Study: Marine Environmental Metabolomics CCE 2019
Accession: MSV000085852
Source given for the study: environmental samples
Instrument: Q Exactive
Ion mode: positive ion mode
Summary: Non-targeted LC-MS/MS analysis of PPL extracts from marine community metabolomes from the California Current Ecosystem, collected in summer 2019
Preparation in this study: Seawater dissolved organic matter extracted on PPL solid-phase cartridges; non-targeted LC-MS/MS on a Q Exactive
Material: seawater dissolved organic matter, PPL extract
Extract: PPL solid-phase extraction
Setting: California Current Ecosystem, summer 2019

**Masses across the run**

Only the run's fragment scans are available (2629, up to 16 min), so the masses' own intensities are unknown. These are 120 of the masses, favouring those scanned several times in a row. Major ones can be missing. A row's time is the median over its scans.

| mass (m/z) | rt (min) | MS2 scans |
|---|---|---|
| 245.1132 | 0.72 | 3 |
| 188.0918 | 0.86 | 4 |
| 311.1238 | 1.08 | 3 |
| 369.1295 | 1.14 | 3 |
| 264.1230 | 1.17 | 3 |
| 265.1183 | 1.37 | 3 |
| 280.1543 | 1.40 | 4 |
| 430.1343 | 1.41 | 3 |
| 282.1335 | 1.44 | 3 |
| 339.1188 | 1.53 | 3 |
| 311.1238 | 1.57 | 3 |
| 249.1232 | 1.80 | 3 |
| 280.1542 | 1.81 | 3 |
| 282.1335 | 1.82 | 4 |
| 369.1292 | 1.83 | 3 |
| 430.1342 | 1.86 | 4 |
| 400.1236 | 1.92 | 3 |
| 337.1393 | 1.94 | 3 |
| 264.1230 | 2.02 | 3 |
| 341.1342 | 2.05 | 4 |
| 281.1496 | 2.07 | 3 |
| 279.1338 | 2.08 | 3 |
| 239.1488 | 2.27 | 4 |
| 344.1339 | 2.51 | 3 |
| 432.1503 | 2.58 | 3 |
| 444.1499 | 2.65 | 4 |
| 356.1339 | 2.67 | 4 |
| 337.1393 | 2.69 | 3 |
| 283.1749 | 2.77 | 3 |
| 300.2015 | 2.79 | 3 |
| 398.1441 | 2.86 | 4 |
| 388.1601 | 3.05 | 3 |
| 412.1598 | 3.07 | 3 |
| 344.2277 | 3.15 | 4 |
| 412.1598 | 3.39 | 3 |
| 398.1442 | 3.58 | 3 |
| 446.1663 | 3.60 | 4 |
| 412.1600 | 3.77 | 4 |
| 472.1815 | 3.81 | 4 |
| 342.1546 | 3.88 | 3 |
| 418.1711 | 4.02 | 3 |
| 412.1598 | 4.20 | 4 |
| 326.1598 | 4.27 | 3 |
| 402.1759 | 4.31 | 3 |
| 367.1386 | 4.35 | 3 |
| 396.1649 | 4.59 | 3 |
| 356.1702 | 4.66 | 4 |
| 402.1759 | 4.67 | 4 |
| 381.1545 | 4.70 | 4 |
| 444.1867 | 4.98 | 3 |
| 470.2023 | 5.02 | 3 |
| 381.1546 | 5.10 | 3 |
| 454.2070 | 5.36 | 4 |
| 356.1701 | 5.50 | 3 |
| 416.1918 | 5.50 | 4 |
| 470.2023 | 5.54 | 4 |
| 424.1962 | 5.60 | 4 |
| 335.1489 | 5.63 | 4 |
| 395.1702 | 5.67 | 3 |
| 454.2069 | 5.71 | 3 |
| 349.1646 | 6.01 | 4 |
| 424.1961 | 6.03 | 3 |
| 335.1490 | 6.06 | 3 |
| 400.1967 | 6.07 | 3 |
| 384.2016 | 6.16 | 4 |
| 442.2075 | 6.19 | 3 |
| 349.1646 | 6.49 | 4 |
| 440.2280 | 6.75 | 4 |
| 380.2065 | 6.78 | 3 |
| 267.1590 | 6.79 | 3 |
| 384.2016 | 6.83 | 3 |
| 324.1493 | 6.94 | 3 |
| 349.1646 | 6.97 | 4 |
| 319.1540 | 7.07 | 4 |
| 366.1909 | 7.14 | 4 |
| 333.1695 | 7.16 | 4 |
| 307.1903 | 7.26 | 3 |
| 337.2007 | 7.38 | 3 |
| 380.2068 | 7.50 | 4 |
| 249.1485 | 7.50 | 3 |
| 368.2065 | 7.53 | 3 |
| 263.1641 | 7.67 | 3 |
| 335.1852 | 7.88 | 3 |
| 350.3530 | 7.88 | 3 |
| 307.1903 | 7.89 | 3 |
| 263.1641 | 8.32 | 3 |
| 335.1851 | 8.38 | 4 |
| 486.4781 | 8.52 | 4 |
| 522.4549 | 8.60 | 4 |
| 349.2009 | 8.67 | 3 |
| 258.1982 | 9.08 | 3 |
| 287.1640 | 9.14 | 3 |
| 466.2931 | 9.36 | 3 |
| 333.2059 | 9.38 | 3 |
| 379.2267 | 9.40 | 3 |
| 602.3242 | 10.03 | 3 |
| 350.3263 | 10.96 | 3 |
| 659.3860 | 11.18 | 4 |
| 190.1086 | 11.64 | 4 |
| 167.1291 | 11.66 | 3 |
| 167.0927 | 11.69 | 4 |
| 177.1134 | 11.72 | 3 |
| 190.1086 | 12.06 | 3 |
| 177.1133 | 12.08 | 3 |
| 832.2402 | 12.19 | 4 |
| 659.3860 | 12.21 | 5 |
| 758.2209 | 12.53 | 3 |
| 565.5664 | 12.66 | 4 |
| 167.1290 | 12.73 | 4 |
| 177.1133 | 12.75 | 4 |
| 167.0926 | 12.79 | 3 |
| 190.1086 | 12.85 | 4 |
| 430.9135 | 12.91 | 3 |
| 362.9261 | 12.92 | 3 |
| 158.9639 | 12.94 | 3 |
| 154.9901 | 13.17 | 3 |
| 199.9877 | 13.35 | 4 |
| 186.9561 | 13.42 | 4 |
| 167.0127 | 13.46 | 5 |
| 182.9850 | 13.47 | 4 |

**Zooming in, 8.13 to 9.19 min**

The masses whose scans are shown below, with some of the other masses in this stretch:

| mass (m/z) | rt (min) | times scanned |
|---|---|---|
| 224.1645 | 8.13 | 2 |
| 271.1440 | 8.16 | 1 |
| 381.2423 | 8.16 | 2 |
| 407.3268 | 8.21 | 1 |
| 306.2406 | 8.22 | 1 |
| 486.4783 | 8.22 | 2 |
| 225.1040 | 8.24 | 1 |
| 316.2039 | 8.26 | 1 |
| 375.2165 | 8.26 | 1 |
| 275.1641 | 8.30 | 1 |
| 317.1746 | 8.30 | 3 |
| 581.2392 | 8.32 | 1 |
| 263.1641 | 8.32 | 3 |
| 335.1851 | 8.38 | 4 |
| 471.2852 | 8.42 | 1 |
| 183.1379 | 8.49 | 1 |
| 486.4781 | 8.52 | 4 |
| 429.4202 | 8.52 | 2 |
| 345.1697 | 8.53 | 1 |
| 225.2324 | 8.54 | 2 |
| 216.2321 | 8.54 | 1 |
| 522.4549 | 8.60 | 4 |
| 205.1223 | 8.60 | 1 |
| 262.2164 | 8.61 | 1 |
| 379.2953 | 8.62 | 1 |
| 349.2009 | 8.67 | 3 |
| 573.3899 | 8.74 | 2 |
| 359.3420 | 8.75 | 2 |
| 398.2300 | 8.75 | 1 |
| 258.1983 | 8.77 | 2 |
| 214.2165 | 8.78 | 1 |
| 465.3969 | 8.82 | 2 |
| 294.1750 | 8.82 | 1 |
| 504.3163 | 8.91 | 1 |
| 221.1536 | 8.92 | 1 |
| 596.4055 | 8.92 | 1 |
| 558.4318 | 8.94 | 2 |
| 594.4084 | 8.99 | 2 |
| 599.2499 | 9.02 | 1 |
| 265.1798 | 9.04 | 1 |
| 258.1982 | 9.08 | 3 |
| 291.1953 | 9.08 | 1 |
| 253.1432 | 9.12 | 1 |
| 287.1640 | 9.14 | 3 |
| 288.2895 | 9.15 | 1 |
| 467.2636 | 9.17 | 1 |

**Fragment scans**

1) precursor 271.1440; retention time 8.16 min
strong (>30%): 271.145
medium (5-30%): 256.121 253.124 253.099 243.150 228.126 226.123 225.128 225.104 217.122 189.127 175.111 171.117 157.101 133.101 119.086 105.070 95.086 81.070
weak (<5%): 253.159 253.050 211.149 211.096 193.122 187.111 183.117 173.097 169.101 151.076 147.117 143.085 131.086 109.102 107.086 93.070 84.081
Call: Likely formula C16H18N2O2 ([M+H]+, ion C16H19N2O2+). This scan alone may not settle the call. (p = 0.90).
Peaks:
81.070: C6H9+
84.081: C5H10N+
93.070: C7H9+
95.086: C7H11+
105.070: C8H9+
107.086: C8H11+
109.102: C8H13+
119.086: C9H11+
131.086: C10H11+
143.085: C11H11+
147.117: C11H15+
151.076: C9H11O2+
157.101: C12H13+
169.101: C13H13+
171.117: C13H15+
173.097: C12H13O+ (C4H6N2O lost)
175.111: C12H15O+ (C4H4N2O lost)
183.117: C14H15+ (C2H4N2O2 lost)
187.111: C13H15O+ (C3H4N2O lost)
189.127: C13H17O+ (C3H2N2O lost)
193.122: C12H17O2+ (C4H2N2 lost)
217.122: C14H17O2+ (C2H2N2 lost)
226.123: C15H16NO+ (CH3NO lost)
228.126: C14H16N2O+•
243.150: C15H19N2O+ (CO lost)
256.121: C15H16N2O2+•
271.145: C16H19N2O2+ (precursor)

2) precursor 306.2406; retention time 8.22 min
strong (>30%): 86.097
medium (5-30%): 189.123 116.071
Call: Fragments with one fitting formula: 116.071 C5H10NO2+, 86.097 C5H12N+. Often a marker: 86.097 (leucine or isoleucine immonium); isomers are possible. No formula scored well. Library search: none.

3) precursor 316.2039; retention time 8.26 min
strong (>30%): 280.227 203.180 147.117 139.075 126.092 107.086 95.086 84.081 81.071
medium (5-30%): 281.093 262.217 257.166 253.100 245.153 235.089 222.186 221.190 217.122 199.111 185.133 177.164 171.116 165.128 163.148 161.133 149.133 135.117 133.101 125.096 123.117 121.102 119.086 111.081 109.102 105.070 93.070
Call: Mass differences fit HCl to 280.227. Fragments with one fitting formula: 165.128 C11H17O+, 163.148 C12H19+, 161.133 C12H17+, 149.133 C11H17+, 147.117 C11H15+, 135.117 C10H15+, 126.092 C7H12NO+, 125.096 C8H13O+, 123.117 C9H15+, 119.086 C9H11+, 111.081 C7H11O+, 109.102 C8H13+, 107.086 C8H11+, 105.070 C8H9+, 95.086 C7H11+, 93.070 C7H9+, 84.081 C5H10N+, 81.071 C6H9+. Often a marker: 84.081 (lysine or pipecolate immonium); isomers are possible. Tentative formulas, best first: C17H31ClNO2+, score 0.09. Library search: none.

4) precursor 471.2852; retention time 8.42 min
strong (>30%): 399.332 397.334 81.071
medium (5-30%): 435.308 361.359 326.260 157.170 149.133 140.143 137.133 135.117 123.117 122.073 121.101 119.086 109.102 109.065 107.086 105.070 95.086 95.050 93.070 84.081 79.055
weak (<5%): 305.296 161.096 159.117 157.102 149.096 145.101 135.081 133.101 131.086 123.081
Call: Fragments with one fitting formula: 157.170 C9H21N2+, 149.133 C11H17+, 140.143 C9H18N+, 137.133 C10H17+, 135.117 C10H15+, 123.117 C9H15+, 119.086 C9H11+, 109.102 C8H13+, 109.065 C7H9O+, 107.086 C8H11+, 105.070 C8H9+, 95.086 C7H11+, 95.050 C6H7O+, 93.070 C7H9+, 84.081 C5H10N+, 81.071 C6H9+. Often a marker: 84.081 (lysine or pipecolate immonium); isomers are possible. No formula scored well. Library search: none.

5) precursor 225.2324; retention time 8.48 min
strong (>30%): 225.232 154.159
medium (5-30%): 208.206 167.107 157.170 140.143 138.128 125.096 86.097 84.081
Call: Likely formula C14H28N2 ([M+H]+, ion C14H29N2+). (p = 0.94).
Peaks:
84.081: C5H10N+
86.097: C5H12N+
138.128: C9H16N+ (C5H13N lost)
140.143: C9H18N+ (C5H11N lost)
154.159: C10H20N+ (C4H9N lost)
157.170: C9H21N2+ (C5H8 lost)
208.206: C14H26N+ (NH3 lost)
225.232: C14H29N2+ (precursor)

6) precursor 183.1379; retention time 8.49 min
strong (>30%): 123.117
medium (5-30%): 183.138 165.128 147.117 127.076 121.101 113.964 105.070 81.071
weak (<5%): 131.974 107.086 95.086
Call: Likely formula C11H18O2 ([M+H]+, ion C11H19O2+). (p = 0.81).
Peaks:
81.071: C6H9+
95.086: C7H11+ (C4H8O2 lost)
105.070: C8H9+
107.086: C8H11+ (C3H8O2 lost)
123.117: C9H15+ (C2H4O2 lost)
127.076: C7H11O2+ (C4H8 lost)
147.117: C11H15+ (2 H2O lost)
165.128: C11H17O+ (H2O lost)
183.138: C11H19O2+ (precursor)
Candidates for C11H18O2 [M+H]+, with the chance of each:
CC1(C)CCCC2(C)OC(=O)CC12 9%
6-(3-hexenyl)tetrahydro-2H-pyran-2-one, CCC=CCCC1CCCC(=O)O1 7%
none of these 84%

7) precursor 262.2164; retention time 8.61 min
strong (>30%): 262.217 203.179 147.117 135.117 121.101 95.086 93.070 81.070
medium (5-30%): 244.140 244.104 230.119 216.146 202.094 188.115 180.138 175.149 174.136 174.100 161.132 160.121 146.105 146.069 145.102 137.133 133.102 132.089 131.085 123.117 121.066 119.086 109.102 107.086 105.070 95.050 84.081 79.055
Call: The ion is C17H28NO+. (p = 0.98).
Peaks:
79.055: C6H7+
81.070: C6H9+
84.081: C5H10N+
93.070: C7H9+
95.050: C6H7O+
95.086: C7H11+
105.070: C8H9+
107.086: C8H11+
109.102: C8H13+
119.086: C9H11+
121.066: C8H9O+
123.117: C9H15+
131.085: C10H11+
135.117: C10H15+
137.133: C10H17+
147.117: C11H15+
161.132: C12H17+
175.149: C13H19+ (C4H9NO lost)
180.138: C11H18NO+ (C6H10 lost)
203.179: C15H23+ (C2H5NO lost)
262.217: C17H28NO+ (precursor)

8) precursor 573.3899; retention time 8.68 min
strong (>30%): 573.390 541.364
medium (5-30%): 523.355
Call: Tentative formulas, best first: C33H53N2O6+, score 0.89. Under C33H53N2O6+: peaks explained: 541.364 C32H49N2O5+, 523.355 C32H47N2O4+. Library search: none.

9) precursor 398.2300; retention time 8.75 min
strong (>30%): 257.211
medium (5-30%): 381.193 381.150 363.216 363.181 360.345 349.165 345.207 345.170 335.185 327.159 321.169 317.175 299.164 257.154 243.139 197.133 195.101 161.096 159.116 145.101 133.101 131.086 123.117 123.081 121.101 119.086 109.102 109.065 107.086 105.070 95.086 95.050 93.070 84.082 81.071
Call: LPE 12:0, C17H36NO7P, [M+H]+; lysophosphatidylethanolamine by its class-specific fragments.
Peaks:
81.071: C6H9+
84.082: C5H10N+
93.070: C7H9+
95.050: C6H7O+
95.086: C7H11+
105.070: C8H9+
107.086: C8H11+
109.065: C7H9O+
109.102: C8H13+
119.086: C9H11+
123.081: C8H11O+
123.117: C9H15+
131.086: C10H11+
161.096: C11H13O+
195.101: C11H15O3+
197.133: C15H17+
257.211: C15H29O3+

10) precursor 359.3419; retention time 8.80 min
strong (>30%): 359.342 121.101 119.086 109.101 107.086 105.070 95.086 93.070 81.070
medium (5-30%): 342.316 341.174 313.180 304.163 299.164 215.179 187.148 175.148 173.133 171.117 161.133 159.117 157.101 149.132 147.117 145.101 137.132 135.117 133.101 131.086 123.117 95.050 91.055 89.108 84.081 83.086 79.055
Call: Likely formula C24H42N2 ([M+H]+, ion C24H43N2+). (p = 0.79).
Peaks:
79.055: C6H7+
81.070: C6H9+
83.086: C6H11+
84.081: C5H10N+
89.108: C4H13N2+
91.055: C7H7+
93.070: C7H9+
95.086: C7H11+
105.070: C8H9+
107.086: C8H11+
109.101: C8H13+
119.086: C9H11+
123.117: C9H15+
131.086: C10H11+
135.117: C10H15+
137.132: C10H17+
147.117: C11H15+
149.132: C11H17+
157.101: C12H13+
159.117: C12H15+
161.133: C12H17+
171.117: C13H15+
173.133: C13H17+
175.148: C13H19+
187.148: C14H19+
215.179: C16H23+
342.316: C24H40N+ (NH3 lost)
359.342: C24H43N2+ (precursor)

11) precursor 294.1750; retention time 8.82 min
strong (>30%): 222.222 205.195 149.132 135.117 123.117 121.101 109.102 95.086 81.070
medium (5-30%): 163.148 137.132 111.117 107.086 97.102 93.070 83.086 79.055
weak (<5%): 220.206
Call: Fragments with one fitting formula: 163.148 C12H19+, 149.132 C11H17+, 137.132 C10H17+, 135.117 C10H15+, 123.117 C9H15+, 111.117 C8H15+, 109.102 C8H13+, 107.086 C8H11+, 97.102 C7H13+, 95.086 C7H11+, 93.070 C7H9+, 83.086 C6H11+, 81.070 C6H9+, 79.055 C6H7+. No formula scored well. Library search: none.

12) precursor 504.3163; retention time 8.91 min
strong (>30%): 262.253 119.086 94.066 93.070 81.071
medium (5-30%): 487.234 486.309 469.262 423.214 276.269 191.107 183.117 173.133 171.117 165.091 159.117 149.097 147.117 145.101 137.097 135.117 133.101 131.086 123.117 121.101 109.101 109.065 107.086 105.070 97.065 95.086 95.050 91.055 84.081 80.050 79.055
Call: Tentative composition C25H46NO9+. (p = 0.80).
Peaks:
79.055: C6H7+
80.050: C5H6N+
81.071: C6H9+
84.081: C5H10N+
91.055: C7H7+
93.070: C7H9+
94.066: C6H8N+
95.050: C6H7O+
95.086: C7H11+
97.065: C6H9O+
105.070: C8H9+
107.086: C8H11+
109.065: C7H9O+
109.101: C8H13+
119.086: C9H11+
123.117: C9H15+
131.086: C10H11+
135.117: C10H15+
137.097: C9H13O+
147.117: C11H15+
149.097: C10H13O+
159.117: C12H15+
165.091: C10H13O2+
171.117: C13H15+
173.133: C13H17+
183.117: C14H15+
191.107: C12H15O2+
262.253: C18H32N+
276.269: C19H34N+

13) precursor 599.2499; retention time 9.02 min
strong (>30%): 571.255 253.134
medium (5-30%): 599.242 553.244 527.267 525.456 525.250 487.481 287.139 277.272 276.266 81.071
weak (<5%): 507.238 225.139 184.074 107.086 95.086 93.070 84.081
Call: The ion is C33H35N4O7+. (p = 0.97). Class: Tetrapyrroles and derivatives.
Peaks:
81.071: C6H9+
84.081: C5H10N+
93.070: C7H9+
95.086: C7H11+
107.086: C8H11+
225.139: C15H17N2+
253.134: C16H17N2O+
287.139: C16H19N2O3+
525.250: C31H33N4O4+ (C2H2O3 lost)
527.267: C31H35N4O4+ (C2O3 lost)
571.255: C32H35N4O6+ (CO lost)

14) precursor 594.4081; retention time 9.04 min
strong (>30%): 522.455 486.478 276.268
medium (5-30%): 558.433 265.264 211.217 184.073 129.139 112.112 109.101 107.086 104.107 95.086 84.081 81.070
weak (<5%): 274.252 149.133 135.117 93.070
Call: Mass differences fit HCl to 558.433. Fragments with one fitting formula: 129.139 C7H17N2+, 112.112 C7H14N+, 109.101 C8H13+, 107.086 C8H11+, 104.107 C5H14NO+, 95.086 C7H11+, 84.081 C5H10N+, 81.070 C6H9+. Often a marker: 84.081 (lysine or pipecolate immonium); isomers are possible. No formula scored well. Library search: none.

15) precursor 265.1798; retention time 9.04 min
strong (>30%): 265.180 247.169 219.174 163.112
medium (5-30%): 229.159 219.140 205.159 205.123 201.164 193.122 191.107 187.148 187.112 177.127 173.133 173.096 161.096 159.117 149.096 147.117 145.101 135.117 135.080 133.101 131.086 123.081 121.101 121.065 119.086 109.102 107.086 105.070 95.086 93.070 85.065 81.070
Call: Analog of Damsin (C=C1C(=O)OC2C1CCC(C)C1CCC(=O)C12C); mass difference +16.0313, +CH4. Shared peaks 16, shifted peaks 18. So [M+H]+ of C16H24O3. The link is tentative.
Peaks:
81.070: C6H9+
93.070: C7H9+
95.086: C7H11+
105.070: C8H9+
107.086: C8H11+
109.102: C8H13+
119.086: C9H11+
121.065: C8H9O+
123.081: C8H11O+
131.086: C10H11+
135.080: C9H11O+
135.117: C10H15+
147.117: C11H15+
149.096: C10H13O+
159.117: C12H15+
161.096: C11H13O+
163.112: C11H15O+
173.133: C13H17+ (C3H8O3 lost)
177.127: C12H17O+ (C4H8O2 lost)
187.112: C13H15O+
187.148: C14H19+ (C2H6O3 lost)
191.107: C12H15O2+ (C4H10O lost)
201.164: C15H21+ (CH2O2 + H2O lost)
205.123: C13H17O2+ (C3H8O lost)
205.159: C14H21O+ (C2H4O2 lost)
219.174: C15H23O+ (CH2O2 lost)
229.159: C16H21O+ (2 H2O lost)
247.169: C16H23O2+ (H2O lost)
265.180: C16H25O3+ (precursor)

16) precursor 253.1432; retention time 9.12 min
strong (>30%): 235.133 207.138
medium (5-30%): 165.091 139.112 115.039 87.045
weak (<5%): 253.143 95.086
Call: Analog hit: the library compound | CC(C(=O)O)=C1CCC2(C)CCC(O)C(C)C2C1=O | [M+H]+ | delta -14.0157 | -CH2. (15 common, 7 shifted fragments) Formula C14H20O4, [M+H]+. The formula is firmer than the structure.
Peaks:
95.086: C7H11+
207.138: C13H19O2+ (CH2O2 lost)
235.133: C14H19O3+ (H2O lost)
253.143: C14H21O4+ (precursor)

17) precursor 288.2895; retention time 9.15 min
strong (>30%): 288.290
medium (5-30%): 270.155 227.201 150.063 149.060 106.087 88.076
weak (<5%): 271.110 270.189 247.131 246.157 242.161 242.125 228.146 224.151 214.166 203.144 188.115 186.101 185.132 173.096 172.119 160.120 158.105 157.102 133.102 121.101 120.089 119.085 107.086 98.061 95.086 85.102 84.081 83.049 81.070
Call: The ion is C17H38NO2+. (p = 1.00).
Peaks:
81.070: C6H9+
83.049: C5H7O+
85.102: C6H13+
95.086: C7H11+
107.086: C8H11+
288.290: C17H38NO2+ (precursor)

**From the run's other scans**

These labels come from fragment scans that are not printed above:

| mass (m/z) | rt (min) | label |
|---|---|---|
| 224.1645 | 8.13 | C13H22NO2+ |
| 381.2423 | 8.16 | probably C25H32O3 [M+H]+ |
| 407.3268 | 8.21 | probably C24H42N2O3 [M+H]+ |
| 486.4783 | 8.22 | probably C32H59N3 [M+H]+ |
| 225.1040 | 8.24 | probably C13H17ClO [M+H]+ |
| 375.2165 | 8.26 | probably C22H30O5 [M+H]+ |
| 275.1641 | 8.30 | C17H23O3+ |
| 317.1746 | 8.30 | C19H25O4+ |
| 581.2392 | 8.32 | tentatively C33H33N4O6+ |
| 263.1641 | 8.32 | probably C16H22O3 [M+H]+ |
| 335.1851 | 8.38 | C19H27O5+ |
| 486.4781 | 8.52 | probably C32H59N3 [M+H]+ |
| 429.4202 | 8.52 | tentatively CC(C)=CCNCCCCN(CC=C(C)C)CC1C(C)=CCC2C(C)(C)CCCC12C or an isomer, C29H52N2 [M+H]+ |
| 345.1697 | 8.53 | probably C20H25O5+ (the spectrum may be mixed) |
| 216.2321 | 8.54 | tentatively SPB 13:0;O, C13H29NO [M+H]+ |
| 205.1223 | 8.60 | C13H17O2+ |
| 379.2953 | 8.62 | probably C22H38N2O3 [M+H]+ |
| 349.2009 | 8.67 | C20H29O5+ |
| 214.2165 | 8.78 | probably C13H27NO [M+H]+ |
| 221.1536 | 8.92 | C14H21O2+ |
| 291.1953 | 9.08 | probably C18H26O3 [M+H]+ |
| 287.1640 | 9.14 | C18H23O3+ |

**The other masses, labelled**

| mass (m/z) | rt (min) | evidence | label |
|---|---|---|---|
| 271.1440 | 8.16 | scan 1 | probably C16H18N2O2 [M+H]+ |
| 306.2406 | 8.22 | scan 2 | unassigned |
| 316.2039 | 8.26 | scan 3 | unassigned |
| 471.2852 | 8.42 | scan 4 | unassigned |
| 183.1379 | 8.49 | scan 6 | probably C11H18O2 [M+H]+ |
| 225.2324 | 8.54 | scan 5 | probably C14H28N2 [M+H]+ |
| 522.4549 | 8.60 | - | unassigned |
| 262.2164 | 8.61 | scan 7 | C17H28NO+ |
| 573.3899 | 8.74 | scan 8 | unassigned |
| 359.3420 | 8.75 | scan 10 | probably C24H42N2 [M+H]+ |
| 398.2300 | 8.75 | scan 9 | LPE 12:0, C17H36NO7P [M+H]+ |
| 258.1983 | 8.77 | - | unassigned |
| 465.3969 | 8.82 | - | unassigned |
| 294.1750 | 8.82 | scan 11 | unassigned |
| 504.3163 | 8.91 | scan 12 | tentatively C25H46NO9+ |
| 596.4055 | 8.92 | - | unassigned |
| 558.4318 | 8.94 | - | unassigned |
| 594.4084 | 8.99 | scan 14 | unassigned |
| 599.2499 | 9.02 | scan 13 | C33H35N4O7+ |
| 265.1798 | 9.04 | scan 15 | probably C16H24O3 [M+H]+ |
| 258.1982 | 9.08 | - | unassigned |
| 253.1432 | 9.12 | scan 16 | probably C14H20O4 [M+H]+ |
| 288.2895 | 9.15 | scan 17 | C17H38NO2+ |
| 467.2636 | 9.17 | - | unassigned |